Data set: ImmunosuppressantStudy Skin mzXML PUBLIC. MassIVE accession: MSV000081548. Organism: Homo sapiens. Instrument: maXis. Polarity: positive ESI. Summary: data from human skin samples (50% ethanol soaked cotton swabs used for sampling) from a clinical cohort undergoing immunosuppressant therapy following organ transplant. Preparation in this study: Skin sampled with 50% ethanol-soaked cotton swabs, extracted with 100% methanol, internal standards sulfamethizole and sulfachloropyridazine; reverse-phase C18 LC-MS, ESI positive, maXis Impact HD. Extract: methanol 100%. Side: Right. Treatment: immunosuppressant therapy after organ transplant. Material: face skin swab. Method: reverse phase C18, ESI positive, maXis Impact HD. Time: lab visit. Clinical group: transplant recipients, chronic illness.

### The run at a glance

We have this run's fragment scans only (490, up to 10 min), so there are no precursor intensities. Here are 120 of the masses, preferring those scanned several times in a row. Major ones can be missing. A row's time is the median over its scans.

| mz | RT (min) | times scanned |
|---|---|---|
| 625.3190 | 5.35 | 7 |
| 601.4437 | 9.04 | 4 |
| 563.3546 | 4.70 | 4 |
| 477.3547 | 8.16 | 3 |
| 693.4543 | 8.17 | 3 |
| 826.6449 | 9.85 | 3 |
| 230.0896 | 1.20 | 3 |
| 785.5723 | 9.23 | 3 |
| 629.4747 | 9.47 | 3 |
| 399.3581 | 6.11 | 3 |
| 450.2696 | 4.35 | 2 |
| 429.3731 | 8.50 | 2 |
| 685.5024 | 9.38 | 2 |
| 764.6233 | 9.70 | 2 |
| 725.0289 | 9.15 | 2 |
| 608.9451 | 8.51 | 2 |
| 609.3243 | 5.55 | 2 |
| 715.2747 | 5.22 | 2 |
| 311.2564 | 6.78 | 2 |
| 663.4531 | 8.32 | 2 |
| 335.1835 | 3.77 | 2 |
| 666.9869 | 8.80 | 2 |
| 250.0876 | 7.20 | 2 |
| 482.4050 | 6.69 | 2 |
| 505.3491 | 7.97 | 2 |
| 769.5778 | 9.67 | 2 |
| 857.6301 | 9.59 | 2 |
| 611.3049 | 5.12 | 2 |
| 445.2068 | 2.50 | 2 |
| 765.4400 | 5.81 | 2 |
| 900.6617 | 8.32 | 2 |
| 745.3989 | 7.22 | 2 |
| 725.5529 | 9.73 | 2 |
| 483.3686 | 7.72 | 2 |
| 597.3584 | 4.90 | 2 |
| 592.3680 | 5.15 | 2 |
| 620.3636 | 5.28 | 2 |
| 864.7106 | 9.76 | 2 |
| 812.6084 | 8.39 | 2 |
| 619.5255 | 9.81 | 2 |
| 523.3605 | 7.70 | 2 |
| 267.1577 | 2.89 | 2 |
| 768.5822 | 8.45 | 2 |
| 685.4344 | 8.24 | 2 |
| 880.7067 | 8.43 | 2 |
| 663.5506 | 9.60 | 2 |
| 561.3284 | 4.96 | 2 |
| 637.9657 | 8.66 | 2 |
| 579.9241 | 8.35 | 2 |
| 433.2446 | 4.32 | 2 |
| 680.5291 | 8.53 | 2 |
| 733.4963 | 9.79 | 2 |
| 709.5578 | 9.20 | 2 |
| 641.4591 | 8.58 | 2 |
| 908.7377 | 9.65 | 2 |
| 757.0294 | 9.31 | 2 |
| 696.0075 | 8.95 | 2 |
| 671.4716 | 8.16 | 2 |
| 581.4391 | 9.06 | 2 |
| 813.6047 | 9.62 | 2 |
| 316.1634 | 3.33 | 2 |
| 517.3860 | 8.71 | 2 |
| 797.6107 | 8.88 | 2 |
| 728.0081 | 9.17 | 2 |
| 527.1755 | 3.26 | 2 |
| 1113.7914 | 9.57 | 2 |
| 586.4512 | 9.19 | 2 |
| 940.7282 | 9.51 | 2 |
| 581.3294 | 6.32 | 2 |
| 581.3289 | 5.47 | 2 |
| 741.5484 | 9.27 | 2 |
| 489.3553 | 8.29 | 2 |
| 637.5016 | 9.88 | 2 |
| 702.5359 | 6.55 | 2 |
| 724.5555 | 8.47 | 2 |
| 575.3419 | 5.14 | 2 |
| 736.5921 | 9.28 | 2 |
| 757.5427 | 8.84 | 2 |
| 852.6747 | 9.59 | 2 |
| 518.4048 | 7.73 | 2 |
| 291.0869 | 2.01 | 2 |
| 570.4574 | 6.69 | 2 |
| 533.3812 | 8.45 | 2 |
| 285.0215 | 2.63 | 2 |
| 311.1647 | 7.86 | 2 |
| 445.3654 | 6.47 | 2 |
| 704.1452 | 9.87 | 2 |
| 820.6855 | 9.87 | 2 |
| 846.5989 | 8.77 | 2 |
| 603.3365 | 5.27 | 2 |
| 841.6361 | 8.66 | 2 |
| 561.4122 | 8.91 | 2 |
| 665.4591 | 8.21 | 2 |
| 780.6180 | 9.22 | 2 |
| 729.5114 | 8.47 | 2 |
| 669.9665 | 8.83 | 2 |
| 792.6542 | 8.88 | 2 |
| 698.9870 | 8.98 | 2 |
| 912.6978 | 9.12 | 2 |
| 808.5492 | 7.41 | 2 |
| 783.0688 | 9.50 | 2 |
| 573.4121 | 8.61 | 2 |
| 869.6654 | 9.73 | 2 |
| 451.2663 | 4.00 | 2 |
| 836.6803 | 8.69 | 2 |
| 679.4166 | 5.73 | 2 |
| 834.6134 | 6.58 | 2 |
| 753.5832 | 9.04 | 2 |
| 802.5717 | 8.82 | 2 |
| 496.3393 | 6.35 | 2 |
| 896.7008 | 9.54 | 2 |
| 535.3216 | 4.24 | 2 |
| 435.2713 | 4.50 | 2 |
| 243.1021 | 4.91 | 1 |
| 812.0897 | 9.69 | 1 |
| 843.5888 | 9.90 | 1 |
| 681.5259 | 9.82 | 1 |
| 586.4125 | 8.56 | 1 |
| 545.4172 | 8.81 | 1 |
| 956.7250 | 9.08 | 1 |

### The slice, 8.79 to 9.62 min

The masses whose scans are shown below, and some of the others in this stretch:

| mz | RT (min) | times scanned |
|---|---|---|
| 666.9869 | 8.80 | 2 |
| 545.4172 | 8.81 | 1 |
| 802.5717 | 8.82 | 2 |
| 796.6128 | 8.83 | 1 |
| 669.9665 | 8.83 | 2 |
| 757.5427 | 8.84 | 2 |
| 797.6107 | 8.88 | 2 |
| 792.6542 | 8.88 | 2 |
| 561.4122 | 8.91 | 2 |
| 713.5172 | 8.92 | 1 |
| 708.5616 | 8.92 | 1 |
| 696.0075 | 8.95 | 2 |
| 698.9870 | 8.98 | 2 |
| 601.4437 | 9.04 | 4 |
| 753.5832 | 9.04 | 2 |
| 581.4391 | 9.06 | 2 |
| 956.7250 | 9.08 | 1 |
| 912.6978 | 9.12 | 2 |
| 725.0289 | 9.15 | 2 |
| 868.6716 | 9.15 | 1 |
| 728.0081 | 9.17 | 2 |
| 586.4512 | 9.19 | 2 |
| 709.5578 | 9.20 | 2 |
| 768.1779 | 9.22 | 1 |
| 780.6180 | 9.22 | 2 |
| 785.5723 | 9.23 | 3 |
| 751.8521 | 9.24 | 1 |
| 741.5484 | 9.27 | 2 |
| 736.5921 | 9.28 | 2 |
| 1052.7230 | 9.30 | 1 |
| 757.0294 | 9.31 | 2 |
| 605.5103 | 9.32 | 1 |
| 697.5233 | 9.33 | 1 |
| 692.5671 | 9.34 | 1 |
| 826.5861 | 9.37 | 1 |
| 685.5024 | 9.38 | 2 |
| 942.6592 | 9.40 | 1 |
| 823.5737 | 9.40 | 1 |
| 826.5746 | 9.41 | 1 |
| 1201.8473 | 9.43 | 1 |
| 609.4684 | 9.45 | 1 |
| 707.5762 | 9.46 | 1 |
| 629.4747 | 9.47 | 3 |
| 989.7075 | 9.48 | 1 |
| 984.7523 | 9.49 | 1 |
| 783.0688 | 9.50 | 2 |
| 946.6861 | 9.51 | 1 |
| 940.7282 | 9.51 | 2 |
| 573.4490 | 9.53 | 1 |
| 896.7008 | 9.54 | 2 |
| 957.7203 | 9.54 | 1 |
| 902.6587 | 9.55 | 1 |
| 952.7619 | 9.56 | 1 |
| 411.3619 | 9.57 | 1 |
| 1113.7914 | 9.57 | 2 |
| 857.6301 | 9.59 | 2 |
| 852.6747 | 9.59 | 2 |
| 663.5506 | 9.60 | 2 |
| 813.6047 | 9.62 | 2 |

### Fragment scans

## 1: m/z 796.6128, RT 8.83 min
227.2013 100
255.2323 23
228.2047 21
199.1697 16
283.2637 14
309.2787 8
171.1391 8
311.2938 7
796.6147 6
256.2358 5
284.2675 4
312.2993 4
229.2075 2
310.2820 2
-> Likely formula C42H82O12 ([M+NH4]+, ion C42H86NO12+). Confidence 0.93.
Assigned peaks: 796.6147 precursor | 311.2938 C20H39O2+ | 283.2637 C18H35O2+ | 255.2323 C16H31O2+ | 227.2013 C14H27O2+ | 199.1697 C12H23O2+ | 171.1391 C10H19O2+
Candidates for C42H82O12 [M+NH4]+, with the chance of each: CCCCCCCCCCCC(=O)OCCOCCOCCOCCOCCOCCOCCOCCOCCOC(=O)CCCCCCCCCCC: 0.44 | CCCCCCCCCCCCCC(=O)OCCOCCOCCOCCOCCOCCOCCOCCOCCOC(=O)CCCCCCCCC (in silico): 0.06 | not listed: 0.50

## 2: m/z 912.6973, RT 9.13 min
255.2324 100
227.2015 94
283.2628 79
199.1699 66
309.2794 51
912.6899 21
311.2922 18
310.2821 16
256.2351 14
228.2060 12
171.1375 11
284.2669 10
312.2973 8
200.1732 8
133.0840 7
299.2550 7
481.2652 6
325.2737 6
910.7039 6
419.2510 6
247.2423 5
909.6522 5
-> Tentative composition C48H98NO14+. Confidence 0.53.
Assigned peaks: 912.6899 precursor | 481.2652 C22H41O11+ | 325.2737 C20H37O3+ | 283.2628 C18H35O2+ | 255.2324 C16H31O2+ | 247.2423 C18H31+ | 227.2015 C14H27O2+ | 199.1699 C12H23O2+ | 171.1375 C10H19O2+
Candidates for C48H94O14 [M+NH4]+, with the chance of each: CCCCCCCCCCCCCCCC(=O)OCCOCCOCCOCCOCCOCCOCCOCCOCCOCCOCCOC(=O)CCCCCCCCC: 0.15 | CCCCCCCCCCCCCC(=O)OCCOCCOCCOCCOCCOCCOCCOCCOCCOCCOCCOC(=O)CCCCCCCCCCC (in silico): 0.09 | not listed: 0.76

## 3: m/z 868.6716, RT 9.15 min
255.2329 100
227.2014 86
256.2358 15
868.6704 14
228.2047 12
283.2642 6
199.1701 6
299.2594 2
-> Likely formula C46H90O13 ([M+NH4]+, ion C46H94NO13+). Confidence 0.93. Class: Glycerolipids.
Assigned peaks: 868.6704 precursor | 283.2642 C18H35O2+ | 255.2329 C16H31O2+ | 227.2014 C14H27O2+ | 199.1701 C12H23O2+
Candidates for C46H90O13 [M+NH4]+, with the chance of each: CCCCCCCCCCCCCC(=O)OCCOCCOCCOCCOCCOCCOCCOCCOCCOCCOC(=O)CCCCCCCCCCC (in silico): 0.22 | not listed: 0.78

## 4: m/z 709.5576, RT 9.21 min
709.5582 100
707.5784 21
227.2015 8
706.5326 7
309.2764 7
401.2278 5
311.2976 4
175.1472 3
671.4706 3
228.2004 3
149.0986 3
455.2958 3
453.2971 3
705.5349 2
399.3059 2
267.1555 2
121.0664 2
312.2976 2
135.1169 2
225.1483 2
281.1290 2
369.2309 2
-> By mass alone: 135.1169 C10H15+.

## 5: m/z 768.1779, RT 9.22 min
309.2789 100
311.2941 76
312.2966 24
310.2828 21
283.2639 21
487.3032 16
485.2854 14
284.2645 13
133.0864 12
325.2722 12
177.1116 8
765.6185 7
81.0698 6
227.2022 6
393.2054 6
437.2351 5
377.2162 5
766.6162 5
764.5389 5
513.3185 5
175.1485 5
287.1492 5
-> By mass alone: 133.0864 C6H13O3+, 81.0698 C6H9+.

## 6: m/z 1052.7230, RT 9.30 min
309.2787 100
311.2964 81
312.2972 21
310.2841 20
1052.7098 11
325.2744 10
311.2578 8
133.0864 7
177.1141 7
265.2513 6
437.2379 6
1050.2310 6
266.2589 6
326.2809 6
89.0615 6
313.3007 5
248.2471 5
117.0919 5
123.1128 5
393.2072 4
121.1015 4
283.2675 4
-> By mass alone: 133.0864 C6H13O3+, 117.0919 C6H13O2+.

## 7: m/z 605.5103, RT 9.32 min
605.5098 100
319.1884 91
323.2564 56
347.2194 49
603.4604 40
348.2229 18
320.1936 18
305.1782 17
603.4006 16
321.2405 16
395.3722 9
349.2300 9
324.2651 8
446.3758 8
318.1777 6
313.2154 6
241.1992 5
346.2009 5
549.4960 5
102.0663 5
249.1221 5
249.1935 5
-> Likely formula C36H70O5 ([M+Na]+, ion C36H70NaO5+). Another ion of the same compound would help confirm this. Confidence 0.85.

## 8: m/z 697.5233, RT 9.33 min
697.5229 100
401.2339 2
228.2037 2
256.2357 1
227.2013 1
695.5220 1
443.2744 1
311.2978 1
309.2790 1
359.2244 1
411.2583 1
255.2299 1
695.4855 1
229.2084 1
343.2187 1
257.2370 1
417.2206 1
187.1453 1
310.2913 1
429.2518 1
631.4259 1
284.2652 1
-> The ion is C38H74NaO9+. Another ion of the same compound would help confirm this.

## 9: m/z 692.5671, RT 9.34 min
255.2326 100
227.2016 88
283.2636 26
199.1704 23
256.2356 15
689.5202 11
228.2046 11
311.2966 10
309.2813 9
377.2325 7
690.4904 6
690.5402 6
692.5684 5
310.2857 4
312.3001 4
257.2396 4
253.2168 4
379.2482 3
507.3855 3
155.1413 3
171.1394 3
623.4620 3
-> Likely formula C38H74O9 ([M+NH4]+, ion C38H78NO9+). Confidence 0.89.
Assigned peaks: 692.5684 precursor | 377.2325 C22H33O5+ | 311.2966 C20H39O2+ | 283.2636 C18H35O2+ | 255.2326 C16H31O2+ | 227.2016 C14H27O2+ | 199.1704 C12H23O2+
Candidates for C38H74O9 [M+NH4]+, with the chance of each: CCCCCCCCCCCCCC(=O)OCCOCCOCCOCCOCCOCCOC(=O)CCCCCCCCCCC (in silico): 0.22 | not listed: 0.78

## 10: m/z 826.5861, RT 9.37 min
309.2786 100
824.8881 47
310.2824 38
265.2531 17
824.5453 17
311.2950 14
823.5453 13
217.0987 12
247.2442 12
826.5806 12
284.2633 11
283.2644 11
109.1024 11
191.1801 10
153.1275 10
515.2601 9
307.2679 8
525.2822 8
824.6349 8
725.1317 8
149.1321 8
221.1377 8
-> By mass alone: 149.1321 C11H17+.

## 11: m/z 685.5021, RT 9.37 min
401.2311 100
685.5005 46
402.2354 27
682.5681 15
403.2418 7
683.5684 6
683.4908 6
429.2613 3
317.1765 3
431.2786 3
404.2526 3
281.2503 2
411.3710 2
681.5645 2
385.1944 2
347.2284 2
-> Tentative composition C40H70NaO7+. Confidence 0.64.
Assigned peaks: 685.5005 precursor | 401.2311 C22H34NaO5+

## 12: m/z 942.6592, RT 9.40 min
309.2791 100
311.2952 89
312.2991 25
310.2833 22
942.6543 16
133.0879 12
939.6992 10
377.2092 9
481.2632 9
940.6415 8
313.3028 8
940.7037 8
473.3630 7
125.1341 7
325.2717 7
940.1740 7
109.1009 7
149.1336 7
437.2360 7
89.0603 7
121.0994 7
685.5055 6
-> By mass alone: 109.1009 C8H13+, 89.0603 C4H9O2+.

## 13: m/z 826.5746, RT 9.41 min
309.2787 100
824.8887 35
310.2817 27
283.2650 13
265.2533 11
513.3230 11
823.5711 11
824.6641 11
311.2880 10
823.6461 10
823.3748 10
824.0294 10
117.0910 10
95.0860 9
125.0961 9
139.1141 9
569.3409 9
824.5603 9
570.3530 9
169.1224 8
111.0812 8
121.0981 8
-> By mass alone: 111.0812 C7H11O+, 95.0860 C7H11+.

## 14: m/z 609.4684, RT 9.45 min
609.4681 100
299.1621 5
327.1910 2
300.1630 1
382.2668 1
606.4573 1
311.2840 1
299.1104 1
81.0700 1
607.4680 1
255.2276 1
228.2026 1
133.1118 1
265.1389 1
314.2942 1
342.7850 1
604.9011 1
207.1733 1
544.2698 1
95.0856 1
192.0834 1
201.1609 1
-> By mass alone: 95.0856 C7H11+, 81.0700 C6H9+.

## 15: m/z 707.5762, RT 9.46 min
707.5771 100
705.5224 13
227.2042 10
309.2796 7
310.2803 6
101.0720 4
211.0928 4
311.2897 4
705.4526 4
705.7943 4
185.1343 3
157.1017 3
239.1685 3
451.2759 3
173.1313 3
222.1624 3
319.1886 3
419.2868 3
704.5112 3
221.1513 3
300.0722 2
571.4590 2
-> By mass alone: 157.1017 C12H13+, 101.0720 C4H9N2O+.

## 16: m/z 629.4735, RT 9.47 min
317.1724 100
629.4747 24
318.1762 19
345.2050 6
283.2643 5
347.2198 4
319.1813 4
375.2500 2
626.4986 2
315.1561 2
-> Tentative composition C37H66NaO6+. Another ion of the same compound would help confirm this. Confidence 0.53.
Assigned peaks: 629.4747 precursor | 317.1724 C17H26NaO4+ | 283.2643 C18H35O2+

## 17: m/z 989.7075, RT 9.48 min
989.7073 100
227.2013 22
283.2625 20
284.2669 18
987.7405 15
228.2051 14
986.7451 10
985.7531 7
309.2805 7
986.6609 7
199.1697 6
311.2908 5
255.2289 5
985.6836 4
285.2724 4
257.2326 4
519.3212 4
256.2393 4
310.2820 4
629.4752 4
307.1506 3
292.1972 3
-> Tentative composition C52H102NaO15+. Another ion of the same compound would help confirm this.

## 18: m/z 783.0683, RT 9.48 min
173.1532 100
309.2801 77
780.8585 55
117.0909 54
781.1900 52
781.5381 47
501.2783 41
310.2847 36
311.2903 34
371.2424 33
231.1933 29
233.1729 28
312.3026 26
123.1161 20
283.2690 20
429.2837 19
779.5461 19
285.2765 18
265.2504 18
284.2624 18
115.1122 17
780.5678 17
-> By mass alone: 123.1161 C9H15+, 115.1122 C7H15O+.

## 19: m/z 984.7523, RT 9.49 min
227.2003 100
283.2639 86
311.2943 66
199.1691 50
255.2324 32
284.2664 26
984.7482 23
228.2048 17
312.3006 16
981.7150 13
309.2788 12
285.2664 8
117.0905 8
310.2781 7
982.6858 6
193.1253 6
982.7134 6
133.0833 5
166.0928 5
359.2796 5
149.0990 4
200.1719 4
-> Tentatively CCCCCCCCCCCCCCCC(=O)OCCOCCOCCOCCOCCOCCOCCOCCOCCOCCOCCOCCOC(=O)CCCCCCCCCCC or a related isomer (C52H102O15, [M+NH4]+). Confidence 0.52. Class: Glycerolipids.
Assigned peaks: 984.7482 precursor | 359.2796 C20H39O5+ | 311.2943 C20H39O2+ | 283.2639 C18H35O2+ | 255.2324 C16H31O2+ | 227.2003 C14H27O2+ | 199.1691 C12H23O2+ | 117.0905 C6H13O2+
Candidates for C52H102O15 [M+NH4]+, with the chance of each: CCCCCCCCCCCCCCCC(=O)OCCOCCOCCOCCOCCOCCOCCOCCOCCOCCOCCOCCOC(=O)CCCCCCCCCCC: 0.28 | CCCCCCCCCCCCCCCCCC(=O)OCCOCCOCCOCCOCCOCCOCCOCCOCCOCCOCCOCCOC(=O)CCCCCCCCC: 0.23 | not listed: 0.49

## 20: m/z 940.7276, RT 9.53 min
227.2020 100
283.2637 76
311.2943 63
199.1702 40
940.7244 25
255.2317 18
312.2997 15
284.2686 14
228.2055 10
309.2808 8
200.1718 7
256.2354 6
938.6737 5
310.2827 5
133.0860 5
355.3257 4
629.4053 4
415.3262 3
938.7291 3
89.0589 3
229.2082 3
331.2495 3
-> Tentatively CCCCCCCCCCCCCCCCCC(=O)OCCOCCOCCOCCOCCOCCOCCOCCOCCOCCOCCOC(=O)CCCCCCCCC or a related isomer (C50H98O14, [M+NH4]+). This scan alone may not settle the call. Confidence 0.61.
Assigned peaks: 940.7244 precursor | 311.2943 C20H39O2+ | 283.2637 C18H35O2+ | 255.2317 C16H31O2+ | 227.2020 C14H27O2+ | 199.1702 C12H23O2+

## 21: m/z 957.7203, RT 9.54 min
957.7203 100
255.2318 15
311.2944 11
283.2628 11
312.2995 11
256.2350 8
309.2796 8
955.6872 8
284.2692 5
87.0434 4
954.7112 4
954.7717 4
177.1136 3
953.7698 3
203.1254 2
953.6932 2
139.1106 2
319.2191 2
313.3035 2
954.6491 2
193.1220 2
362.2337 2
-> Tentative composition C52H102NaO13+. Another ion of the same compound would help confirm this.

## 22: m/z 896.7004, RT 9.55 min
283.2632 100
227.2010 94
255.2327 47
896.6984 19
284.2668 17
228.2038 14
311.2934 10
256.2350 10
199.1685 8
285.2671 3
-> Tentatively CCCCCCCCCCCCCCCC(=O)OCCOCCOCCOCCOCCOCCOCCOCCOCCOCCOC(=O)CCCCCCCCCCC or a related isomer (C48H94O13, [M+NH4]+). Confidence 0.59. Class: Glycerolipids.
Assigned peaks: 896.6984 precursor | 311.2934 C20H39O2+ | 283.2632 C18H35O2+ | 255.2327 C16H31O2+ | 227.2010 C14H27O2+ | 199.1685 C12H23O2+

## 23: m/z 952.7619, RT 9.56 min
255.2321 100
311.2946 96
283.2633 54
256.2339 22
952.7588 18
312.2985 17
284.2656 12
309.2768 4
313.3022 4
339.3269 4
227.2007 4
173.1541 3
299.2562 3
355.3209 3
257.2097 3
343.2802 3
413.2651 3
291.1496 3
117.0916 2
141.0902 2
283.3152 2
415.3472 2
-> Likely formula C52H102O13 ([M+NH4]+, ion C52H106NO13+). Confidence 0.76.
Assigned peaks: 952.7588 precursor | 339.3269 C22H43O2+ | 311.2946 C20H39O2+ | 283.2633 C18H35O2+ | 255.2321 C16H31O2+
Candidates for C52H102O13 [M+NH4]+, with the chance of each: CCCCCCCCCCCCCCCC(=O)OCCOCCOCCOCCOCCOCCOCCOCCOCCOCCOC(=O)CCCCCCCCCCCCCCC: 0.45 | CCCCCCCCCCCCCCCCCC(=O)OCCOCCOCCOCCOCCOCCOCCOCCOCCOCCOC(=O)CCCCCCCCCCCCC (in silico): 0.06 | not listed: 0.49

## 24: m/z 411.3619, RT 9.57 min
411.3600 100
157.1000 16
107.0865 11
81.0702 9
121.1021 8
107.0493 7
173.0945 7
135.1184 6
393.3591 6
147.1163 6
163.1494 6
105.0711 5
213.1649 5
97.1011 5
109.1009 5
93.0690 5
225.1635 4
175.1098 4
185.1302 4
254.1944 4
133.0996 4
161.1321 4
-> The ion is C29H47O+.

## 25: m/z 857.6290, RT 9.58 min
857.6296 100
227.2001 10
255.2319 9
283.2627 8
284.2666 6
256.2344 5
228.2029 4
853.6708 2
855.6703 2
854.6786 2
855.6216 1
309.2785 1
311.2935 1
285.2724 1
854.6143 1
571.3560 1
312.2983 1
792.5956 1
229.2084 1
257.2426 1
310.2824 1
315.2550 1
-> Tentatively CCCCCCCCCCCCCCCC(=O)OCCOCCOCCOCCOCCOCCOCCOCCOCCOC(=O)CCCCCCCCCCC or a related isomer (C46H90O12, [M+Na]+). Confidence 0.59.
Assigned peaks: 857.6296 precursor | 315.2550 C18H35O4+ | 311.2935 C20H39O2+ | 283.2627 C18H35O2+ | 255.2319 C16H31O2+ | 227.2001 C14H27O2+

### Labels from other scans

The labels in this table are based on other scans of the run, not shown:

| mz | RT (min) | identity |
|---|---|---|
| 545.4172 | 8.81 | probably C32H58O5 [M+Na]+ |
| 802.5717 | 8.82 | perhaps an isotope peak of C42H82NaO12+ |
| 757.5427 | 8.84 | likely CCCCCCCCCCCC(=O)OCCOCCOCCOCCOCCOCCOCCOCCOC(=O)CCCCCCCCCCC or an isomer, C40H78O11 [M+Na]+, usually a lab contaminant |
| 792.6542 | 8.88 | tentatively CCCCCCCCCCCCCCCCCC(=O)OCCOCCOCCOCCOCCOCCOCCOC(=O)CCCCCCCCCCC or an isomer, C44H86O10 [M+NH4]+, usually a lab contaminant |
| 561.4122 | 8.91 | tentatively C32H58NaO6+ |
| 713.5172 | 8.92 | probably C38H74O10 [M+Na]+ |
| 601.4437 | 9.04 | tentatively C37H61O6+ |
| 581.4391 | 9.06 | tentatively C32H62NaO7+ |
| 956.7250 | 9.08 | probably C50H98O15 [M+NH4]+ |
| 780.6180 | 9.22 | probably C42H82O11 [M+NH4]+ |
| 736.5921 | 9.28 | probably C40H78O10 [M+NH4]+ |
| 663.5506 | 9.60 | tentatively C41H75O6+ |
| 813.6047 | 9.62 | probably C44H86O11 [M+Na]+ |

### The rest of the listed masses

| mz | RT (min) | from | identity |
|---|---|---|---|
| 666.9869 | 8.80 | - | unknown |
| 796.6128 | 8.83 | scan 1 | probably C42H82O12 [M+NH4]+ |
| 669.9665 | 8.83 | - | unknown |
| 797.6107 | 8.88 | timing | probably [M+Na]+ of the molecule that gives 792.6542 (C44H86O10), usually a lab contaminant |
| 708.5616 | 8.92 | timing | probably [M+NH4]+ of the molecule that gives 713.5172 (C38H74O10) |
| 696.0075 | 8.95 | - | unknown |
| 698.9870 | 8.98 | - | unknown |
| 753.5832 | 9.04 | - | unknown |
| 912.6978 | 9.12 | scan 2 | tentatively C48H98NO14+ |
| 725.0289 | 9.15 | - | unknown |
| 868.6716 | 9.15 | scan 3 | probably C46H90O13 [M+NH4]+ |
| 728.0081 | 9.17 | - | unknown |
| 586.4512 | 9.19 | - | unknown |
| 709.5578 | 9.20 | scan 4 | unknown |
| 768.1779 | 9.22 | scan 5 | unknown |
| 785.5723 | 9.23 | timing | probably [M+Na]+ of the molecule that gives 780.6180 (C42H82O11) |
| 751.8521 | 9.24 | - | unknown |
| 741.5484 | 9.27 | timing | probably [M+Na]+ of the molecule that gives 736.5921 (C40H78O10) |
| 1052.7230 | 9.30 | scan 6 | unknown |
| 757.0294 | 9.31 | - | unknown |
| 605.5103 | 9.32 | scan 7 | probably C36H70O5 [M+Na]+ |
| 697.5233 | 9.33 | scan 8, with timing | probably [M+Na]+ of the molecule that gives 692.5671 (C38H74O9) |
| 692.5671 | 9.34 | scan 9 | probably C38H74O9 [M+NH4]+ |
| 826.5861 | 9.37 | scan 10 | unknown |
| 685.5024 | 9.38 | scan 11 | tentatively C40H70NaO7+ |
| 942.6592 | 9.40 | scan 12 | unknown |
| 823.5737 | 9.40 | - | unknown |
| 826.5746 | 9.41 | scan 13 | unknown |
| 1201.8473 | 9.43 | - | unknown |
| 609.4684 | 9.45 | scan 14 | unknown |
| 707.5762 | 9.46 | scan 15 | unknown |
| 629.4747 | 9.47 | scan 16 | tentatively C37H66NaO6+ |
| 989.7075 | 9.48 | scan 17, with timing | probably [M+Na]+ of the molecule that gives 984.7523 (C52H102O15), usually a lab contaminant |
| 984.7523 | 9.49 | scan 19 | tentatively CCCCCCCCCCCCCCCC(=O)OCCOCCOCCOCCOCCOCCOCCOCCOCCOCCOCCOCCOC(=O)CCCCCCCCCCC or an isomer, C52H102O15 [M+NH4]+, usually a lab contaminant |
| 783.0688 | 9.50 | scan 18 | unknown |
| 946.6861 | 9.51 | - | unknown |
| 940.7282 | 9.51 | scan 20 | tentatively CCCCCCCCCCCCCCCCCC(=O)OCCOCCOCCOCCOCCOCCOCCOCCOCCOCCOCCOC(=O)CCCCCCCCC or an isomer, C50H98O14 [M+NH4]+, usually a lab contaminant |
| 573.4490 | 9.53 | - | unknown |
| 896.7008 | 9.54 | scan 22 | tentatively CCCCCCCCCCCCCCCC(=O)OCCOCCOCCOCCOCCOCCOCCOCCOCCOCCOC(=O)CCCCCCCCCCC or an isomer, C48H94O13 [M+NH4]+, usually a lab contaminant |
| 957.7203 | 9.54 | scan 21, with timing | probably [M+Na]+ of the molecule that gives 952.7619 (C52H102O13) |
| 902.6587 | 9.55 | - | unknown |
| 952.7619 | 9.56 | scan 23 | probably C52H102O13 [M+NH4]+ |
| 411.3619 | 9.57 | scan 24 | probably C29H47O+ |
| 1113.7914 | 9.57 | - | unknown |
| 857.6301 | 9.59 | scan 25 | tentatively CCCCCCCCCCCCCCCC(=O)OCCOCCOCCOCCOCCOCCOCCOCCOCCOC(=O)CCCCCCCCCCC or an isomer, C46H90O12 [M+Na]+, usually a lab contaminant |
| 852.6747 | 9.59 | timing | probably [M+NH4]+ of the molecule that gives 857.6301 (C46H90O12), usually a lab contaminant |

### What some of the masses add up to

- At 8.88 min, 2 masses probably come from one molecule, tentatively CCCCCCCCCCCCCCCCCC(=O)OCCOCCOCCOCCOCCOCCOCCOC(=O)CCCCCCCCCCC or an isomer (C44H86O10), usually a lab contaminant: 792.6542 [M+NH4]+ and 797.6107 [M+Na]+.
- At 8.92 min, 2 masses probably come from one molecule, C38H74O10: 713.5172 [M+Na]+ and 708.5616 [M+NH4]+.
- At 9.22 min, 2 masses probably come from one molecule, C42H82O11: 780.6180 [M+NH4]+ and 785.5723 [M+Na]+.
- At 9.28 min, 2 masses probably come from one molecule, C40H78O10: 736.5921 [M+NH4]+ and 741.5484 [M+Na]+.
- At 9.34 min, 2 masses probably come from one molecule, C38H74O9: 692.5671 [M+NH4]+ and 697.5233 [M+Na]+.
- At 9.49 min, 2 masses probably come from one molecule, tentatively CCCCCCCCCCCCCCCC(=O)OCCOCCOCCOCCOCCOCCOCCOCCOCCOCCOCCOCCOC(=O)CCCCCCCCCCC or an isomer (C52H102O15), usually a lab contaminant: 984.7523 [M+NH4]+ and 989.7075 [M+Na]+.
- At 9.56 min, 2 masses probably come from one molecule, C52H102O13: 952.7619 [M+NH4]+ and 957.7203 [M+Na]+.
- At 9.59 min, 2 masses probably come from one molecule, tentatively CCCCCCCCCCCCCCCC(=O)OCCOCCOCCOCCOCCOCCOCCOCCOCCOC(=O)CCCCCCCCCCC or an isomer (C46H90O12), usually a lab contaminant: 857.6301 [M+Na]+ and 852.6747 [M+NH4]+.